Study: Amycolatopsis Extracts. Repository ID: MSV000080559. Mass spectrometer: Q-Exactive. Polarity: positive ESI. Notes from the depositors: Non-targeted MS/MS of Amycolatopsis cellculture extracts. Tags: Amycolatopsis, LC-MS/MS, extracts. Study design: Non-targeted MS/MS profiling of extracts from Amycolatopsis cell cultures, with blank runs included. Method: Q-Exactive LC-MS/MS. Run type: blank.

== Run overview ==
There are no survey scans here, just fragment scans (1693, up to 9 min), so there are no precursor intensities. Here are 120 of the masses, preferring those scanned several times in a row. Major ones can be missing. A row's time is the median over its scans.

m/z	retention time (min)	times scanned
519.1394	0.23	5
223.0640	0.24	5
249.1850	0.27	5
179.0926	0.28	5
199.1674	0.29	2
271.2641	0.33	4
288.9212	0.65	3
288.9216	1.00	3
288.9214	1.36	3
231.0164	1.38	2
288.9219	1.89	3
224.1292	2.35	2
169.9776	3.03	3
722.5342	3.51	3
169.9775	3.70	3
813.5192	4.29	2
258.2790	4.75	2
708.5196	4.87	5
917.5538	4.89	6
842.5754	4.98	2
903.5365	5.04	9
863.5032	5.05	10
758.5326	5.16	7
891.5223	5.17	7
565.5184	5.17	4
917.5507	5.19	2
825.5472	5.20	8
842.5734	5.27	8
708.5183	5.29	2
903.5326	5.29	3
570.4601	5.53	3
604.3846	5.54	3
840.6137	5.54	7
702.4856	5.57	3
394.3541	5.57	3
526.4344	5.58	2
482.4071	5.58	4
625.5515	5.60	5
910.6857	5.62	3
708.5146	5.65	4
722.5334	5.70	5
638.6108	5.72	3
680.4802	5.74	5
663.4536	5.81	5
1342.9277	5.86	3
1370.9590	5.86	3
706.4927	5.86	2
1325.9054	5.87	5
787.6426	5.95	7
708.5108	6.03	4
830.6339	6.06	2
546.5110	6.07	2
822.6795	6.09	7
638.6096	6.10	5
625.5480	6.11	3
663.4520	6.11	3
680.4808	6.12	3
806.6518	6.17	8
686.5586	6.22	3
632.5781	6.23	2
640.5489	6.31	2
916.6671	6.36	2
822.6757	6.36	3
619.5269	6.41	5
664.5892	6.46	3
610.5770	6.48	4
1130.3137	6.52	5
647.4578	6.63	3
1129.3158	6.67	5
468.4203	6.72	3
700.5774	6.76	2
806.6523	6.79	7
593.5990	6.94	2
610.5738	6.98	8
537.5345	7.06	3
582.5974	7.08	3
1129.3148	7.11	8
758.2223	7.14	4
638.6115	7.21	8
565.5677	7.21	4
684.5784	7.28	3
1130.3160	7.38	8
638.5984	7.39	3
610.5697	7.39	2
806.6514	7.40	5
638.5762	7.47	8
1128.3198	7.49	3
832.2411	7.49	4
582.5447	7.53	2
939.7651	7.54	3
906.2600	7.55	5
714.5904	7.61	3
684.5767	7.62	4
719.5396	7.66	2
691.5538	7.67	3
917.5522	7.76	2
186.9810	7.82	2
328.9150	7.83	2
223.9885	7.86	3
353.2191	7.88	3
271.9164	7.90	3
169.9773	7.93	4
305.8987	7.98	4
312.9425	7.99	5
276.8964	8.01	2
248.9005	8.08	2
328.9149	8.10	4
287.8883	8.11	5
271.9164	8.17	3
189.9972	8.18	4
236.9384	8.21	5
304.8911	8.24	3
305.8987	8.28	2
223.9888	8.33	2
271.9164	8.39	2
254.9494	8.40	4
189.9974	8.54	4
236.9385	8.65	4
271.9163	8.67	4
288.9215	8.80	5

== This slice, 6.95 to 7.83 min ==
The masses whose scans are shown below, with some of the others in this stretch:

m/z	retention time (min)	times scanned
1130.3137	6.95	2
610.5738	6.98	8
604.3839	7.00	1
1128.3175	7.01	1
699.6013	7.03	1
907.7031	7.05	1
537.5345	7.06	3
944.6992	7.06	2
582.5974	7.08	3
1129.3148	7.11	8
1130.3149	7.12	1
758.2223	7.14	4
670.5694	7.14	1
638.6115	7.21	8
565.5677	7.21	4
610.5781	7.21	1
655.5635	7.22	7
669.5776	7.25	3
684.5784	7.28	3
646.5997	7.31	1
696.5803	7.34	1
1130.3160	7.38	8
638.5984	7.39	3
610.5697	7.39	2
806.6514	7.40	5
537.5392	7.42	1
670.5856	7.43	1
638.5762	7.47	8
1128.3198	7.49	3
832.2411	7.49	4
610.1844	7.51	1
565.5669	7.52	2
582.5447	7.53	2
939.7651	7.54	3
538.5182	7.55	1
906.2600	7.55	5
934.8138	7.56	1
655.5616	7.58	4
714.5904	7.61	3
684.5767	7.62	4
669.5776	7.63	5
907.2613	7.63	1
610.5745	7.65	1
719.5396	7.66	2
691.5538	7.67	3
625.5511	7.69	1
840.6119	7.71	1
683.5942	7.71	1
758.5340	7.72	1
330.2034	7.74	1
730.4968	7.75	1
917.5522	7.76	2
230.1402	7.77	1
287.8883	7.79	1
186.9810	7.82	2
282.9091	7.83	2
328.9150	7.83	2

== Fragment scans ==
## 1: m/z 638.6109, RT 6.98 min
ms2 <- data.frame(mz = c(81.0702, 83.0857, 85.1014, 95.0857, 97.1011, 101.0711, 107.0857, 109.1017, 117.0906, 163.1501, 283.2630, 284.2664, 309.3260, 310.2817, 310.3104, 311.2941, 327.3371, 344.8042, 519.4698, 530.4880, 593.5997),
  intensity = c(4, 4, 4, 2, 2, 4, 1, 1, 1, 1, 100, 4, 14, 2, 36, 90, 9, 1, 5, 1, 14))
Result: The ion is C40H80NO4+. A better scan would help confirm this. Confidence 0.93.
Peak formulas, by exact mass:
- 311.2941 C20H39O2+
- 310.3104 C20H40NO+
- 283.2630 C18H35O2+
- 85.1014 C6H13+
- 81.0702 C6H9+

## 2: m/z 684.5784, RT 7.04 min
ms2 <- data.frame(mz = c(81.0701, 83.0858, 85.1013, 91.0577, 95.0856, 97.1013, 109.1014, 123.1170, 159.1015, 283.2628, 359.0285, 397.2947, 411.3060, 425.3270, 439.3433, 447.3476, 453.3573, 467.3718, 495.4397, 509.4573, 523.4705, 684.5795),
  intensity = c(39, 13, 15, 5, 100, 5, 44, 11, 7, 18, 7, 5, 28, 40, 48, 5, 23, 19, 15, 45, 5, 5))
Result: Likely formula C40H74O7 ([M+NH4]+, ion C40H78NO7+). Confidence 0.78.
Peak formulas, by exact mass:
- 684.5795 precursor
- 523.4705 C33H63O4+ loss of C7H15NO3
- 509.4573 C32H61O4+ loss of C8H17NO3
- 495.4397 C31H59O4+ loss of C9H19NO3
- 467.3718 C28H51O5+
- 453.3573 C27H49O5+
- 439.3433 C26H47O5+
- 425.3270 C25H45O5+
- 411.3060 C24H43O5+
- 397.2947 C23H41O5+
- 283.2628 C18H35O2+
- 159.1015 C8H15O3+
- 123.1170 C9H15+
- 109.1014 C8H13+
- 97.1013 C7H13+
- 95.0856 C7H11+
- 85.1013 C6H13+
- 83.0858 C6H11+
- 81.0701 C6H9+

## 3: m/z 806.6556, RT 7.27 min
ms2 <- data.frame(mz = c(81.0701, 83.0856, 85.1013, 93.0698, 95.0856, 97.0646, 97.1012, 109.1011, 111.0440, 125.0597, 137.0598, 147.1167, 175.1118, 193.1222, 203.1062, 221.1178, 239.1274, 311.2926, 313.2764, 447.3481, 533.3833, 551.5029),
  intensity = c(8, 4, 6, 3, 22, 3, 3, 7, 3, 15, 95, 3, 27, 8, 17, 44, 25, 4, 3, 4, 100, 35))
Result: Likely formula C48H84O8 ([M+NH4]+, ion C48H88NO8+). Confidence 0.82. Class: Glycerolipids.
Peak formulas, by exact mass:
- 551.5029 C35H67O4+
- 533.3833 C32H53O6+
- 239.1274 C13H19O4+
- 221.1178 C13H17O3+
- 203.1062 C13H15O2+
- 193.1222 C12H17O2+
- 175.1118 C12H15O+
- 137.0598 C8H9O2+
- 125.0597 C7H9O2+
- 109.1011 C8H13+
- 95.0856 C7H11+
- 85.1013 C6H13+
- 83.0856 C6H11+
- 81.0701 C6H9+

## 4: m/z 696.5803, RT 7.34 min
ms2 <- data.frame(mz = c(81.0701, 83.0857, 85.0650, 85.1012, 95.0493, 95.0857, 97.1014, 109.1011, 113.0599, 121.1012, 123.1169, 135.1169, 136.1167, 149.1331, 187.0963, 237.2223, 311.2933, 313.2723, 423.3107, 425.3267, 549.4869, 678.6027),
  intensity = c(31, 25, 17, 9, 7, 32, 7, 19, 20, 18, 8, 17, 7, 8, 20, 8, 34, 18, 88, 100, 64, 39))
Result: Likely formula C41H74O7 ([M+NH4]+, ion C41H78NO7+). Confidence 0.84. Class: Glycerolipids.
Peak formulas, by exact mass:
- 549.4869 C35H65O4+ loss of C6H13NO3
- 425.3267 C25H45O5+
- 423.3107 C25H43O5+
- 313.2723 C19H37O3+
- 311.2933 C20H39O2+
- 237.2223 C16H29O+
- 187.0963 C9H15O4+
- 149.1331 C11H17+
- 135.1169 C10H15+
- 123.1169 C9H15+
- 121.1012 C9H13+
- 113.0599 C6H9O2+
- 109.1011 C8H13+
- 97.1014 C7H13+
- 95.0857 C7H11+
- 95.0493 C6H7O+
- 85.1012 C6H13+
- 85.0650 C5H9O+
- 83.0857 C6H11+
- 81.0701 C6H9+

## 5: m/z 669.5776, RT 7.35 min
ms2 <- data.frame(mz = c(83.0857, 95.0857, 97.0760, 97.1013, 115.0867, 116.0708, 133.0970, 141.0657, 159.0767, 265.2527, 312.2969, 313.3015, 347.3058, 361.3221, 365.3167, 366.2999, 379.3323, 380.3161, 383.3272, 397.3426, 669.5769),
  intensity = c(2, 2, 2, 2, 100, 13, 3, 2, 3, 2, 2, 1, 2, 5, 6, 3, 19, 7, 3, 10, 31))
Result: Likely formula C39H76N2O6 ([M+H]+, ion C39H77N2O6+). Confidence 0.99. Class: Carboxylic acids and derivatives.
Peak formulas, by exact mass:
- 669.5769 precursor
- 397.3426 C23H45N2O3+
- 380.3161 C23H42NO3+
- 379.3323 C23H43N2O2+
- 361.3221 C23H41N2O+
- 116.0708 C5H10NO2+
- 115.0867 C5H11N2O+
Chance of each structure for C39H76N2O6 [M+H]+:
- CCCCCCCCCCCCCCCC(CC(=O)NC(CCCN)C(=O)O)OC(=O)CC(O)CCCCCCCCCCCCC (in silico) 0.06
- CC(C)CCCCCCCCCCCC(O)CC(=O)OC(CCCCCCCCCCCC(C)C)CC(=O)NC(CCCN)C(=O)O (in silico) 0.04
- not listed 0.90

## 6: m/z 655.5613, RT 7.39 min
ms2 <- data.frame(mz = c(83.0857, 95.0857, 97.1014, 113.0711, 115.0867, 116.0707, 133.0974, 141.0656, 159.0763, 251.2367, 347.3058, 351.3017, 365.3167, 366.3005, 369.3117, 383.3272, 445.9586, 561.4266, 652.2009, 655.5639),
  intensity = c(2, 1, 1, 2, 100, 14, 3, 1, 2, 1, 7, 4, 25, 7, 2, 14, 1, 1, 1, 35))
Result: Likely formula C38H74N2O6 ([M+H]+, ion C38H75N2O6+). Confidence 0.98.
Peak formulas, by exact mass:
- 655.5639 precursor
- 383.3272 C22H43N2O3+
- 366.3005 C22H40NO3+
- 365.3167 C22H41N2O2+
- 347.3058 C22H39N2O+
- 116.0707 C5H10NO2+
- 115.0867 C5H11N2O+
Chance of each structure for C38H74N2O6 [M+H]+:
- CC(C)CCCCCCCCCCCC(CC(=O)NC(CCCN)C(=O)O)OC(=O)CC(O)CCCCCCCCCCC(C)C (in silico) 0.09
- CC(C)CCCCCCCCCCCC(O)CC(=O)NC(CCCNC(=O)CC(O)CCCCCCCCCCC(C)C)C(=O)O (in silico) 0.03
- not listed 0.88

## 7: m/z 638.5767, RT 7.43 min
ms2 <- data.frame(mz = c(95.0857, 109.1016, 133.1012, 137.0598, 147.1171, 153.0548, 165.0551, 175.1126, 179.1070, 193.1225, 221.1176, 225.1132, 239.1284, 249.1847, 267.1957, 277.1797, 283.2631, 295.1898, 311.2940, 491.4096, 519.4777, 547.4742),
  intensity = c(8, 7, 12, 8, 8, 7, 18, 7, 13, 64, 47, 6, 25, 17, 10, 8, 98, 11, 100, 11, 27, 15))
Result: Likely formula C39H72O5 ([M+NH4]+, ion C39H76NO5+). Confidence 0.95.
Peak formulas, by exact mass:
- 519.4777 C34H63O3+ loss of C5H13NO2
- 311.2940 C20H39O2+
- 295.1898 C17H27O4+
- 283.2631 C18H35O2+
- 277.1797 C17H25O3+
- 267.1957 C16H27O3+
- 249.1847 C16H25O2+
- 239.1284 C13H19O4+
- 225.1132 C12H17O4+
- 221.1176 C13H17O3+
- 193.1225 C12H17O2+
- 179.1070 C11H15O2+
- 175.1126 C12H15O+
- 165.0551 C9H9O3+
- 153.0548 C8H9O3+
- 147.1171 C11H15+
- 137.0598 C8H9O2+
- 133.1012 C10H13+
- 109.1016 C8H13+
- 95.0857 C7H11+

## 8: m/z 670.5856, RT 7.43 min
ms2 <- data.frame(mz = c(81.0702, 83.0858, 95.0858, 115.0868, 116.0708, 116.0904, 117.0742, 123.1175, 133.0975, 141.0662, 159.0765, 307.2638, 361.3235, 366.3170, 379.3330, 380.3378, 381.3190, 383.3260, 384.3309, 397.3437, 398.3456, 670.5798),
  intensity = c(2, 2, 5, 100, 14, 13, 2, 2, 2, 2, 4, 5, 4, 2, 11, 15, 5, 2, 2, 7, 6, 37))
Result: Likely formula C39H76N2O6 ([M+H]+, ion C39H77N2O6+). The selected precursor is its M+1 isotope peak. Confidence 0.78.

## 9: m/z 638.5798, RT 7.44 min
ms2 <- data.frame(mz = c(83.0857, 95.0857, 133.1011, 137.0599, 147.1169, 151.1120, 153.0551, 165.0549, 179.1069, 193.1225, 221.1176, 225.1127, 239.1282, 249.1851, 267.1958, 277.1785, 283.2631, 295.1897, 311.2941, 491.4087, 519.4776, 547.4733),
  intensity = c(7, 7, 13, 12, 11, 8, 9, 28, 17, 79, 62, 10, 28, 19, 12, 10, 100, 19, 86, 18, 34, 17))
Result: Likely formula C39H72O5 ([M+NH4]+, ion C39H76NO5+). Confidence 0.95.
Peak formulas, by exact mass:
- 519.4776 C34H63O3+ loss of C5H13NO2
- 311.2941 C20H39O2+
- 295.1897 C17H27O4+
- 283.2631 C18H35O2+
- 277.1785 C17H25O3+
- 267.1958 C16H27O3+
- 249.1851 C16H25O2+
- 239.1282 C13H19O4+
- 225.1127 C12H17O4+
- 221.1176 C13H17O3+
- 193.1225 C12H17O2+
- 179.1069 C11H15O2+
- 165.0549 C9H9O3+
- 153.0551 C8H9O3+
- 151.1120 C10H15O+
- 147.1169 C11H15+
- 137.0599 C8H9O2+
- 133.1011 C10H13+
- 95.0857 C7H11+
- 83.0857 C6H11+

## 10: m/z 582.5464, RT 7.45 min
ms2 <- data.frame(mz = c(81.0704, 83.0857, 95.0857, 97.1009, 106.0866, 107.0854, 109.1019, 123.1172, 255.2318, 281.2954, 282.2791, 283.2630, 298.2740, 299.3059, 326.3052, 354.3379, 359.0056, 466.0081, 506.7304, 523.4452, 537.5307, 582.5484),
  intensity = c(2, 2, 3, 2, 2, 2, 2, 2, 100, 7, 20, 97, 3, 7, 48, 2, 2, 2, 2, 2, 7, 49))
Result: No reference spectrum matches. Candidate ion formulas, none certain: C36H72NO4+ 0.57. Assuming C36H72NO4+: assigned product ions: 537.5307 C35H69O3+, 326.3052 C20H40NO2+, 283.2630 C18H35O2+, 282.2791 C18H36NO+, 255.2318 C16H31O2+.

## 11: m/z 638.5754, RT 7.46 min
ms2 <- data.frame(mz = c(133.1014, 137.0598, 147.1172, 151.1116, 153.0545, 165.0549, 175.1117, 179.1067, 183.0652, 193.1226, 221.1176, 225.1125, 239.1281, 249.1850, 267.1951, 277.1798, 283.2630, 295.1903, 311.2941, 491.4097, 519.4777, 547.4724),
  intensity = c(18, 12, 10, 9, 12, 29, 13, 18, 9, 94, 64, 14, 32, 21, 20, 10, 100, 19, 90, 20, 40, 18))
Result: Likely formula C39H72O5 ([M+NH4]+, ion C39H76NO5+). Confidence 0.95.
Peak formulas, by exact mass:
- 519.4777 C34H63O3+ loss of C5H13NO2
- 311.2941 C20H39O2+
- 295.1903 C17H27O4+
- 283.2630 C18H35O2+
- 277.1798 C17H25O3+
- 267.1951 C16H27O3+
- 249.1850 C16H25O2+
- 239.1281 C13H19O4+
- 225.1125 C12H17O4+
- 221.1176 C13H17O3+
- 193.1226 C12H17O2+
- 183.0652 C9H11O4+
- 179.1067 C11H15O2+
- 175.1117 C12H15O+
- 165.0549 C9H9O3+
- 153.0545 C8H9O3+
- 151.1116 C10H15O+
- 147.1172 C11H15+
- 137.0598 C8H9O2+
- 133.1014 C10H13+

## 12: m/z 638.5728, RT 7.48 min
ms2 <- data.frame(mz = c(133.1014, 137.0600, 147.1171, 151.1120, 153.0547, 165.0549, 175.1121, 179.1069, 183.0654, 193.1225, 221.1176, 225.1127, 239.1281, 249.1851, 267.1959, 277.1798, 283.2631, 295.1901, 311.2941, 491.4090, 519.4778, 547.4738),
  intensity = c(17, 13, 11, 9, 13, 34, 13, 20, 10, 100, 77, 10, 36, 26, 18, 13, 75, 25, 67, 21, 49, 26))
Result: Likely formula C39H72O5 ([M+NH4]+, ion C39H76NO5+). Confidence 0.95.
Peak formulas, by exact mass:
- 519.4778 C34H63O3+ loss of C5H13NO2
- 311.2941 C20H39O2+
- 295.1901 C17H27O4+
- 283.2631 C18H35O2+
- 277.1798 C17H25O3+
- 267.1959 C16H27O3+
- 249.1851 C16H25O2+
- 239.1281 C13H19O4+
- 225.1127 C12H17O4+
- 221.1176 C13H17O3+
- 193.1225 C12H17O2+
- 183.0654 C9H11O4+
- 179.1069 C11H15O2+
- 175.1121 C12H15O+
- 165.0549 C9H9O3+
- 153.0547 C8H9O3+
- 151.1120 C10H15O+
- 147.1171 C11H15+
- 137.0600 C8H9O2+
- 133.1014 C10H13+

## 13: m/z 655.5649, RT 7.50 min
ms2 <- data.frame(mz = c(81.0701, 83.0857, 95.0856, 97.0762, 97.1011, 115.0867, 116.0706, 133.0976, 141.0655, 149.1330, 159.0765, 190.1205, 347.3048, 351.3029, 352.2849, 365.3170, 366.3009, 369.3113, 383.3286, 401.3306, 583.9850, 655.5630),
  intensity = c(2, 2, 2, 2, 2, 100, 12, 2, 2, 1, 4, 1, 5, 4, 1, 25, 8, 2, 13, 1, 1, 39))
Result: Likely formula C38H74N2O6 ([M+H]+, ion C38H75N2O6+). Confidence 0.98. Class: Carboxylic acids and derivatives.
Peak formulas, by exact mass:
- 655.5630 precursor
- 383.3286 C22H43N2O3+
- 366.3009 C22H40NO3+
- 365.3170 C22H41N2O2+
- 347.3048 C22H39N2O+
- 159.0765 C6H11N2O3+
- 116.0706 C5H10NO2+
- 115.0867 C5H11N2O+
Chance of each structure for C38H74N2O6 [M+H]+:
- CC(C)CCCCCCCCCCCC(CC(=O)NC(CCCN)C(=O)O)OC(=O)CC(O)CCCCCCCCCCC(C)C (in silico) 0.09
- CC(C)CCCCCCCCCCCC(O)CC(=O)NC(CCCNC(=O)CC(O)CCCCCCCCCCC(C)C)C(=O)O (in silico) 0.03
- not listed 0.88

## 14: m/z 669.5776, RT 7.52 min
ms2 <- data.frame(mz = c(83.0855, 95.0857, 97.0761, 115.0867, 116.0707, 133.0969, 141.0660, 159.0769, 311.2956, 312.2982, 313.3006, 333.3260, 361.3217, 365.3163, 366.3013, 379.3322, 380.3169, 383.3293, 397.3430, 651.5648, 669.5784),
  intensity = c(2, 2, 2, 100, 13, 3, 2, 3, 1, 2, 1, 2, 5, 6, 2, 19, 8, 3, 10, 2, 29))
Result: Likely formula C39H76N2O6 ([M+H]+, ion C39H77N2O6+). Confidence 0.99. Class: Carboxylic acids and derivatives.
Peak formulas, by exact mass:
- 669.5784 precursor
- 397.3430 C23H45N2O3+
- 380.3169 C23H42NO3+
- 379.3322 C23H43N2O2+
- 361.3217 C23H41N2O+
- 116.0707 C5H10NO2+
- 115.0867 C5H11N2O+
Chance of each structure for C39H76N2O6 [M+H]+:
- CCCCCCCCCCCCCCCC(CC(=O)NC(CCCN)C(=O)O)OC(=O)CC(O)CCCCCCCCCCCCC (in silico) 0.06
- CC(C)CCCCCCCCCCCC(O)CC(=O)OC(CCCCCCCCCCCC(C)C)CC(=O)NC(CCCN)C(=O)O (in silico) 0.04
- not listed 0.90

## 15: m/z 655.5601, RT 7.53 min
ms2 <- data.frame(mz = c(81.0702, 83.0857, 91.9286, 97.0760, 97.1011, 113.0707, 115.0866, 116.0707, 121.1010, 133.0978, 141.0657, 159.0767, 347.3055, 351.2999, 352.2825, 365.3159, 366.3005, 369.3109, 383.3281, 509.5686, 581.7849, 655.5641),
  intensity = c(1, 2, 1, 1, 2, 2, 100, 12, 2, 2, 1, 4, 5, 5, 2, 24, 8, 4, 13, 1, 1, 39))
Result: Likely formula C38H74N2O6 ([M+H]+, ion C38H75N2O6+). Confidence 0.98. Class: Carboxylic acids and derivatives.
Peak formulas, by exact mass:
- 655.5641 precursor
- 383.3281 C22H43N2O3+
- 369.3109 C21H41N2O3+
- 366.3005 C22H40NO3+
- 365.3159 C22H41N2O2+
- 351.2999 C21H39N2O2+
- 347.3055 C22H39N2O+
- 159.0767 C6H11N2O3+
- 116.0707 C5H10NO2+
- 115.0866 C5H11N2O+
Chance of each structure for C38H74N2O6 [M+H]+:
- CC(C)CCCCCCCCCCCC(CC(=O)NC(CCCN)C(=O)O)OC(=O)CC(O)CCCCCCCCCCC(C)C (in silico) 0.09
- CC(C)CCCCCCCCCCCC(O)CC(=O)NC(CCCNC(=O)CC(O)CCCCCCCCCCC(C)C)C(=O)O (in silico) 0.03
- not listed 0.88

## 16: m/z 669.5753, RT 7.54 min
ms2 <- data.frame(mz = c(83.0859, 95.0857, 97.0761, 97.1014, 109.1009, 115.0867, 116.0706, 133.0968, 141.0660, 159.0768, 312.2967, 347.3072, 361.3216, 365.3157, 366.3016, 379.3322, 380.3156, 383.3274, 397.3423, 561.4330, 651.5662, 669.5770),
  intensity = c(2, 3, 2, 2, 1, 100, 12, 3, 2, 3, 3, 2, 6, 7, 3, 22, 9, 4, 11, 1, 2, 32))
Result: Likely formula C39H76N2O6 ([M+H]+, ion C39H77N2O6+). Confidence 0.99. Class: Carboxylic acids and derivatives.
Peak formulas, by exact mass:
- 669.5770 precursor
- 397.3423 C23H45N2O3+
- 380.3156 C23H42NO3+
- 379.3322 C23H43N2O2+
- 365.3157 C22H41N2O2+
- 361.3216 C23H41N2O+
- 116.0706 C5H10NO2+
- 115.0867 C5H11N2O+
Chance of each structure for C39H76N2O6 [M+H]+:
- CCCCCCCCCCCCCCCC(CC(=O)NC(CCCN)C(=O)O)OC(=O)CC(O)CCCCCCCCCCCCC (in silico) 0.06
- CC(C)CCCCCCCCCCCC(O)CC(=O)OC(CCCCCCCCCCCC(C)C)CC(=O)NC(CCCN)C(=O)O (in silico) 0.04
- not listed 0.90

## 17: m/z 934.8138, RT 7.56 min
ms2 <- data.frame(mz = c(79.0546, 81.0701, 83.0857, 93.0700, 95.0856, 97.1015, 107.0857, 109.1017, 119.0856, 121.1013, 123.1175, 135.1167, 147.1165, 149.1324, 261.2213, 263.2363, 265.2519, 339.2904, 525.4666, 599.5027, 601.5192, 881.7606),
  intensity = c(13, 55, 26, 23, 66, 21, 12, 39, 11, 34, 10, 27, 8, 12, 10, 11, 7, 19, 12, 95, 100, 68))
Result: Tentative composition C57H108NO8+.
Peak formulas, by exact mass:
- 881.7606 C57H101O6+ loss of 2 H2O + NH3
- 601.5192 C39H69O4+
- 339.2904 C21H39O3+
- 265.2519 C18H33O+
- 263.2363 C18H31O+
- 261.2213 C18H29O+
- 149.1324 C11H17+
- 147.1165 C11H15+
- 135.1167 C10H15+
- 123.1175 C9H15+
- 121.1013 C9H13+
- 119.0856 C9H11+
- 109.1017 C8H13+
- 107.0857 C8H11+
- 97.1015 C7H13+
- 95.0856 C7H11+
- 93.0700 C7H9+
- 83.0857 C6H11+
- 81.0701 C6H9+
- 79.0546 C6H7+

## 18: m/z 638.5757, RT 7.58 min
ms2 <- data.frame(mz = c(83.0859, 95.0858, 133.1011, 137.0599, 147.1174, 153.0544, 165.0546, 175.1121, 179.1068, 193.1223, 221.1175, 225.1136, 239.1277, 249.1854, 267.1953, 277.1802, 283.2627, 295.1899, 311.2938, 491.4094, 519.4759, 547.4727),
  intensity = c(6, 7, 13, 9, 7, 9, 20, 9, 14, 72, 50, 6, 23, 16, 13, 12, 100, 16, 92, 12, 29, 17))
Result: Likely formula C39H72O5 ([M+NH4]+, ion C39H76NO5+). Confidence 0.95.
Peak formulas, by exact mass:
- 519.4759 C34H63O3+ loss of C5H13NO2
- 311.2938 C20H39O2+
- 295.1899 C17H27O4+
- 283.2627 C18H35O2+
- 277.1802 C17H25O3+
- 267.1953 C16H27O3+
- 249.1854 C16H25O2+
- 239.1277 C13H19O4+
- 225.1136 C12H17O4+
- 221.1175 C13H17O3+
- 193.1223 C12H17O2+
- 179.1068 C11H15O2+
- 175.1121 C12H15O+
- 165.0546 C9H9O3+
- 153.0544 C8H9O3+
- 147.1174 C11H15+
- 137.0599 C8H9O2+
- 133.1011 C10H13+
- 95.0858 C7H11+
- 83.0859 C6H11+

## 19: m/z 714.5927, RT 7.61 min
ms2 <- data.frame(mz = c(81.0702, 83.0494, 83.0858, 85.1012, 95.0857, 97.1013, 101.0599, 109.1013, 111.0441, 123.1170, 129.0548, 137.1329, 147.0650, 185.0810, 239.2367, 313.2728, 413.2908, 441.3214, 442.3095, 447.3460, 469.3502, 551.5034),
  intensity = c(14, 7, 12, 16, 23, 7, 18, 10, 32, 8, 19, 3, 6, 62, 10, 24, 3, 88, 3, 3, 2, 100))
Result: Tentative composition C41H80NO8+.
Peak formulas, by exact mass:
- 551.5034 C35H67O4+ loss of C6H13NO4
- 441.3214 C25H45O6+
- 313.2728 C19H37O3+
- 239.2367 C16H31O+
- 185.0810 C9H13O4+
- 147.0650 C6H11O4+
- 129.0548 C6H9O3+
- 123.1170 C9H15+
- 111.0441 C6H7O2+
- 109.1013 C8H13+
- 101.0599 C5H9O2+
- 97.1013 C7H13+
- 95.0857 C7H11+
- 85.1012 C6H13+
- 83.0858 C6H11+
- 83.0494 C5H7O+
- 81.0702 C6H9+

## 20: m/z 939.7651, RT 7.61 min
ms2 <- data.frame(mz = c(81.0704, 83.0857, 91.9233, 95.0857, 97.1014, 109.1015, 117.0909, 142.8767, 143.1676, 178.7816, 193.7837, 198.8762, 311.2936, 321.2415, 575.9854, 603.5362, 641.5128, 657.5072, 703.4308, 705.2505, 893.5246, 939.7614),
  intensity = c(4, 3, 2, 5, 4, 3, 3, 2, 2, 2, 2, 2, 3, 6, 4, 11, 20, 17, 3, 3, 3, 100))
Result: Tentative composition C57H104NaO8+.
Peak formulas, by exact mass:
- 939.7614 precursor
- 311.2936 C20H39O2+
- 117.0909 C6H13O2+
- 109.1015 C8H13+
- 97.1014 C7H13+
- 95.0857 C7H11+
- 83.0857 C6H11+
- 81.0704 C6H9+

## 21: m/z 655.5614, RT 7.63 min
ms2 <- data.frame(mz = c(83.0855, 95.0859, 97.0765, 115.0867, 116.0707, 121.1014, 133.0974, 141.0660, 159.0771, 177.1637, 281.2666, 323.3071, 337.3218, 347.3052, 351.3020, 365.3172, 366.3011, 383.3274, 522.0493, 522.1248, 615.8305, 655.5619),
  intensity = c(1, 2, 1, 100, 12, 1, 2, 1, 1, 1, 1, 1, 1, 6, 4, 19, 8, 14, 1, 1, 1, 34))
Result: Likely formula C38H74N2O6 ([M+H]+, ion C38H75N2O6+). Confidence 0.97. Class: Carboxylic acids and derivatives.
Peak formulas, by exact mass:
- 655.5619 precursor
- 383.3274 C22H43N2O3+
- 366.3011 C22H40NO3+
- 365.3172 C22H41N2O2+
- 347.3052 C22H39N2O+
- 116.0707 C5H10NO2+
- 115.0867 C5H11N2O+
Chance of each structure for C38H74N2O6 [M+H]+:
- CC(C)CCCCCCCCCCCC(CC(=O)NC(CCCN)C(=O)O)OC(=O)CC(O)CCCCCCCCCCC(C)C (in silico) 0.09
- CC(C)CCCCCCCCCCCC(O)CC(=O)NC(CCCNC(=O)CC(O)CCCCCCCCCCC(C)C)C(=O)O (in silico) 0.03
- not listed 0.88

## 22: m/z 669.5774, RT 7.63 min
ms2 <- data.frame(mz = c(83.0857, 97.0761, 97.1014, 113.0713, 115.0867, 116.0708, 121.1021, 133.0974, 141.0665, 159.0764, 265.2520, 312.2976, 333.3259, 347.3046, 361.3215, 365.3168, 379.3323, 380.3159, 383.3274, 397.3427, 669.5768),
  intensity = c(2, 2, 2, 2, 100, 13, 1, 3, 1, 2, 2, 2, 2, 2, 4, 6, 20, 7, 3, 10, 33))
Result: Likely formula C39H76N2O6 ([M+H]+, ion C39H77N2O6+). Confidence 0.99. Class: Carboxylic acids and derivatives.
Peak formulas, by exact mass:
- 669.5768 precursor
- 397.3427 C23H45N2O3+
- 380.3159 C23H42NO3+
- 379.3323 C23H43N2O2+
- 361.3215 C23H41N2O+
- 116.0708 C5H10NO2+
- 115.0867 C5H11N2O+
Chance of each structure for C39H76N2O6 [M+H]+:
- CCCCCCCCCCCCCCCC(CC(=O)NC(CCCN)C(=O)O)OC(=O)CC(O)CCCCCCCCCCCCC (in silico) 0.06
- CC(C)CCCCCCCCCCCC(O)CC(=O)OC(CCCCCCCCCCCC(C)C)CC(=O)NC(CCCN)C(=O)O (in silico) 0.04
- not listed 0.90

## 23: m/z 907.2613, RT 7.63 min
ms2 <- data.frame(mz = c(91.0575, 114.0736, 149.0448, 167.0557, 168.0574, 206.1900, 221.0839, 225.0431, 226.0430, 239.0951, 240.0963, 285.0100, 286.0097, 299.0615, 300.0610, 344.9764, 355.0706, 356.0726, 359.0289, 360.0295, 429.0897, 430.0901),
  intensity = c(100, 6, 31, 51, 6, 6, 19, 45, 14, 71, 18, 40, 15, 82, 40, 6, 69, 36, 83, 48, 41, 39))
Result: Reads as siloxane background ion. Confidence 0.95.

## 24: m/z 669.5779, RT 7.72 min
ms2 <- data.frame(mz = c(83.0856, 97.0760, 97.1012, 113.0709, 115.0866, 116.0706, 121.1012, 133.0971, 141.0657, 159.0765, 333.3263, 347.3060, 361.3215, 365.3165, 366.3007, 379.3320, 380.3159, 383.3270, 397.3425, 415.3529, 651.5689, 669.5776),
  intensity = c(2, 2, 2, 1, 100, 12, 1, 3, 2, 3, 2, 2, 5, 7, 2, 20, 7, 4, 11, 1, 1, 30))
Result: Likely formula C39H76N2O6 ([M+H]+, ion C39H77N2O6+). Confidence 0.99.
Peak formulas, by exact mass:
- 669.5776 precursor
- 397.3425 C23H45N2O3+
- 380.3159 C23H42NO3+
- 379.3320 C23H43N2O2+
- 361.3215 C23H41N2O+
- 116.0706 C5H10NO2+
- 115.0866 C5H11N2O+
Chance of each structure for C39H76N2O6 [M+H]+:
- CCCCCCCCCCCCCCCC(CC(=O)NC(CCCN)C(=O)O)OC(=O)CC(O)CCCCCCCCCCCCC (in silico) 0.06
- CC(C)CCCCCCCCCCCC(O)CC(=O)OC(CCCCCCCCCCCC(C)C)CC(=O)NC(CCCN)C(=O)O (in silico) 0.04
- not listed 0.90

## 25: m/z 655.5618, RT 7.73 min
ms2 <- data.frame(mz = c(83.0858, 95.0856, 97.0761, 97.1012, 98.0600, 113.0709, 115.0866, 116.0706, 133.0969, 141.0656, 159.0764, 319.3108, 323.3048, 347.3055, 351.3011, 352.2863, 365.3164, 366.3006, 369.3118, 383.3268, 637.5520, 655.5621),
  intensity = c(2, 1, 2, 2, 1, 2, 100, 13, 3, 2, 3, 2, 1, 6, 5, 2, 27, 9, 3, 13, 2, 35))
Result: Likely formula C38H74N2O6 ([M+H]+, ion C38H75N2O6+). Confidence 0.98. Class: Carboxylic acids and derivatives.
Peak formulas, by exact mass:
- 655.5621 precursor
- 383.3268 C22H43N2O3+
- 366.3006 C22H40NO3+
- 365.3164 C22H41N2O2+
- 347.3055 C22H39N2O+
- 116.0706 C5H10NO2+
- 115.0866 C5H11N2O+
Chance of each structure for C38H74N2O6 [M+H]+:
- CC(C)CCCCCCCCCCCC(CC(=O)NC(CCCN)C(=O)O)OC(=O)CC(O)CCCCCCCCCCC(C)C (in silico) 0.09
- CC(C)CCCCCCCCCCCC(O)CC(=O)NC(CCCNC(=O)CC(O)CCCCCCCCCCC(C)C)C(=O)O (in silico) 0.03
- not listed 0.88

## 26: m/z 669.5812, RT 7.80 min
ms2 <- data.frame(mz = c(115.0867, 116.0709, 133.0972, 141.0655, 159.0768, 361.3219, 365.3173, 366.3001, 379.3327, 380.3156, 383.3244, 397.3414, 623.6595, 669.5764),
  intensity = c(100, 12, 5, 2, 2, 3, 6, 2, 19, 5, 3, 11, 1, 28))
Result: Likely formula C39H76N2O6 ([M+H]+, ion C39H77N2O6+). Confidence 0.99. Class: Carboxylic acids and derivatives.
Peak formulas, by exact mass:
- 669.5764 precursor
- 397.3414 C23H45N2O3+
- 380.3156 C23H42NO3+
- 379.3327 C23H43N2O2+
- 133.0972 C5H13N2O2+
- 116.0709 C5H10NO2+
- 115.0867 C5H11N2O+
Chance of each structure for C39H76N2O6 [M+H]+:
- CCCCCCCCCCCCCCCC(CC(=O)NC(CCCN)C(=O)O)OC(=O)CC(O)CCCCCCCCCCCCC (in silico) 0.06
- CC(C)CCCCCCCCCCCC(O)CC(=O)OC(CCCCCCCCCCCC(C)C)CC(=O)NC(CCCN)C(=O)O (in silico) 0.04
- not listed 0.90

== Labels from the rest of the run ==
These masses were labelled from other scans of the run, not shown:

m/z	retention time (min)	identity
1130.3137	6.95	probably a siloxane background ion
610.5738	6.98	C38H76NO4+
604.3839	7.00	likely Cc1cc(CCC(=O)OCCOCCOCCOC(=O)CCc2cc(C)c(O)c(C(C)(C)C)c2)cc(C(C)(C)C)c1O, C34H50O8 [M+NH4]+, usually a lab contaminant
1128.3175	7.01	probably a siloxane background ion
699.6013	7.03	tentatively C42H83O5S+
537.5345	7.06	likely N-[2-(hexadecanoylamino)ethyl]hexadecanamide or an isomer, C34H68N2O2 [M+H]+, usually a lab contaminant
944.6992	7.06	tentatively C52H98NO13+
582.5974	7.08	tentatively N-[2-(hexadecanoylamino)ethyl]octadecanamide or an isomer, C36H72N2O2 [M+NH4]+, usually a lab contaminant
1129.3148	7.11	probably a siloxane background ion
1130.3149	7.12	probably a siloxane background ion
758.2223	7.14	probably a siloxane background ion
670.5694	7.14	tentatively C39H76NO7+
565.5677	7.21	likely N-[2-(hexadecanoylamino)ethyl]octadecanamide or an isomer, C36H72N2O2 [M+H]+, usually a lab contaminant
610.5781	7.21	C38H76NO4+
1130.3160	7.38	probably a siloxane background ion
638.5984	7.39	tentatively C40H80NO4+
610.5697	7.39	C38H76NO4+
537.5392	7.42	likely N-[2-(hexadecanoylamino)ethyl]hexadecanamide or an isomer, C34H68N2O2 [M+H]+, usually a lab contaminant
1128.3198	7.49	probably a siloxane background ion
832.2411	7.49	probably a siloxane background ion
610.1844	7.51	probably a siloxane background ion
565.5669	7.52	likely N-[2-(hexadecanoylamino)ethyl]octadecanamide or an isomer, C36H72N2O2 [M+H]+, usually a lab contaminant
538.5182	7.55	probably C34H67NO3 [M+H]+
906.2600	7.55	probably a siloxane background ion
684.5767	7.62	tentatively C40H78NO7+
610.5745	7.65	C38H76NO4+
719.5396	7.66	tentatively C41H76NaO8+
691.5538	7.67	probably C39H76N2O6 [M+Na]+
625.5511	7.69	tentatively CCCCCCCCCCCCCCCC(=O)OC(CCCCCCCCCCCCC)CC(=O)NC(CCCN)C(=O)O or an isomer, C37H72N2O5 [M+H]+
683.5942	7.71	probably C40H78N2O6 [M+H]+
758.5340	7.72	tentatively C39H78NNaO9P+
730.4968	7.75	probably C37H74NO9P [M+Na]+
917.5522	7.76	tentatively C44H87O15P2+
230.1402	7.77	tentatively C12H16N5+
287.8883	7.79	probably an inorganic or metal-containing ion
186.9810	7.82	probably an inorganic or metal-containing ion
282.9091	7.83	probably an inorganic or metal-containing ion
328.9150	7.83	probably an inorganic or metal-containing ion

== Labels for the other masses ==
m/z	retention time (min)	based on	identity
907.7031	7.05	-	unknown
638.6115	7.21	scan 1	probably C40H80NO4+
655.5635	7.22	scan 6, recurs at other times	probably C38H74N2O6 [M+H]+ (perhaps background, or a peak's tail)
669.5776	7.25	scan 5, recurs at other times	probably C39H76N2O6 [M+H]+ (perhaps background, or a peak's tail)
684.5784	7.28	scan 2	probably C40H74O7 [M+NH4]+
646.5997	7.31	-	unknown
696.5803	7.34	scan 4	probably C41H74O7 [M+NH4]+
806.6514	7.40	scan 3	probably C48H84O8 [M+NH4]+
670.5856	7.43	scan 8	perhaps an isotope peak of C39H77N2O6+
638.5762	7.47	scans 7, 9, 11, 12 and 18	probably C39H72O5 [M+NH4]+
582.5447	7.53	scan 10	unknown
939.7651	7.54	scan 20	tentatively C57H104NaO8+
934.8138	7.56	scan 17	tentatively C57H108NO8+
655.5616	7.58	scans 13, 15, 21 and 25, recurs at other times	probably C38H74N2O6 [M+H]+ (perhaps background, or a peak's tail)
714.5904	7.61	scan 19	tentatively C41H80NO8+
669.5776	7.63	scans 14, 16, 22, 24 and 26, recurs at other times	probably C39H76N2O6 [M+H]+ (perhaps background, or a peak's tail)
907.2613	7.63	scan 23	probably a siloxane background ion
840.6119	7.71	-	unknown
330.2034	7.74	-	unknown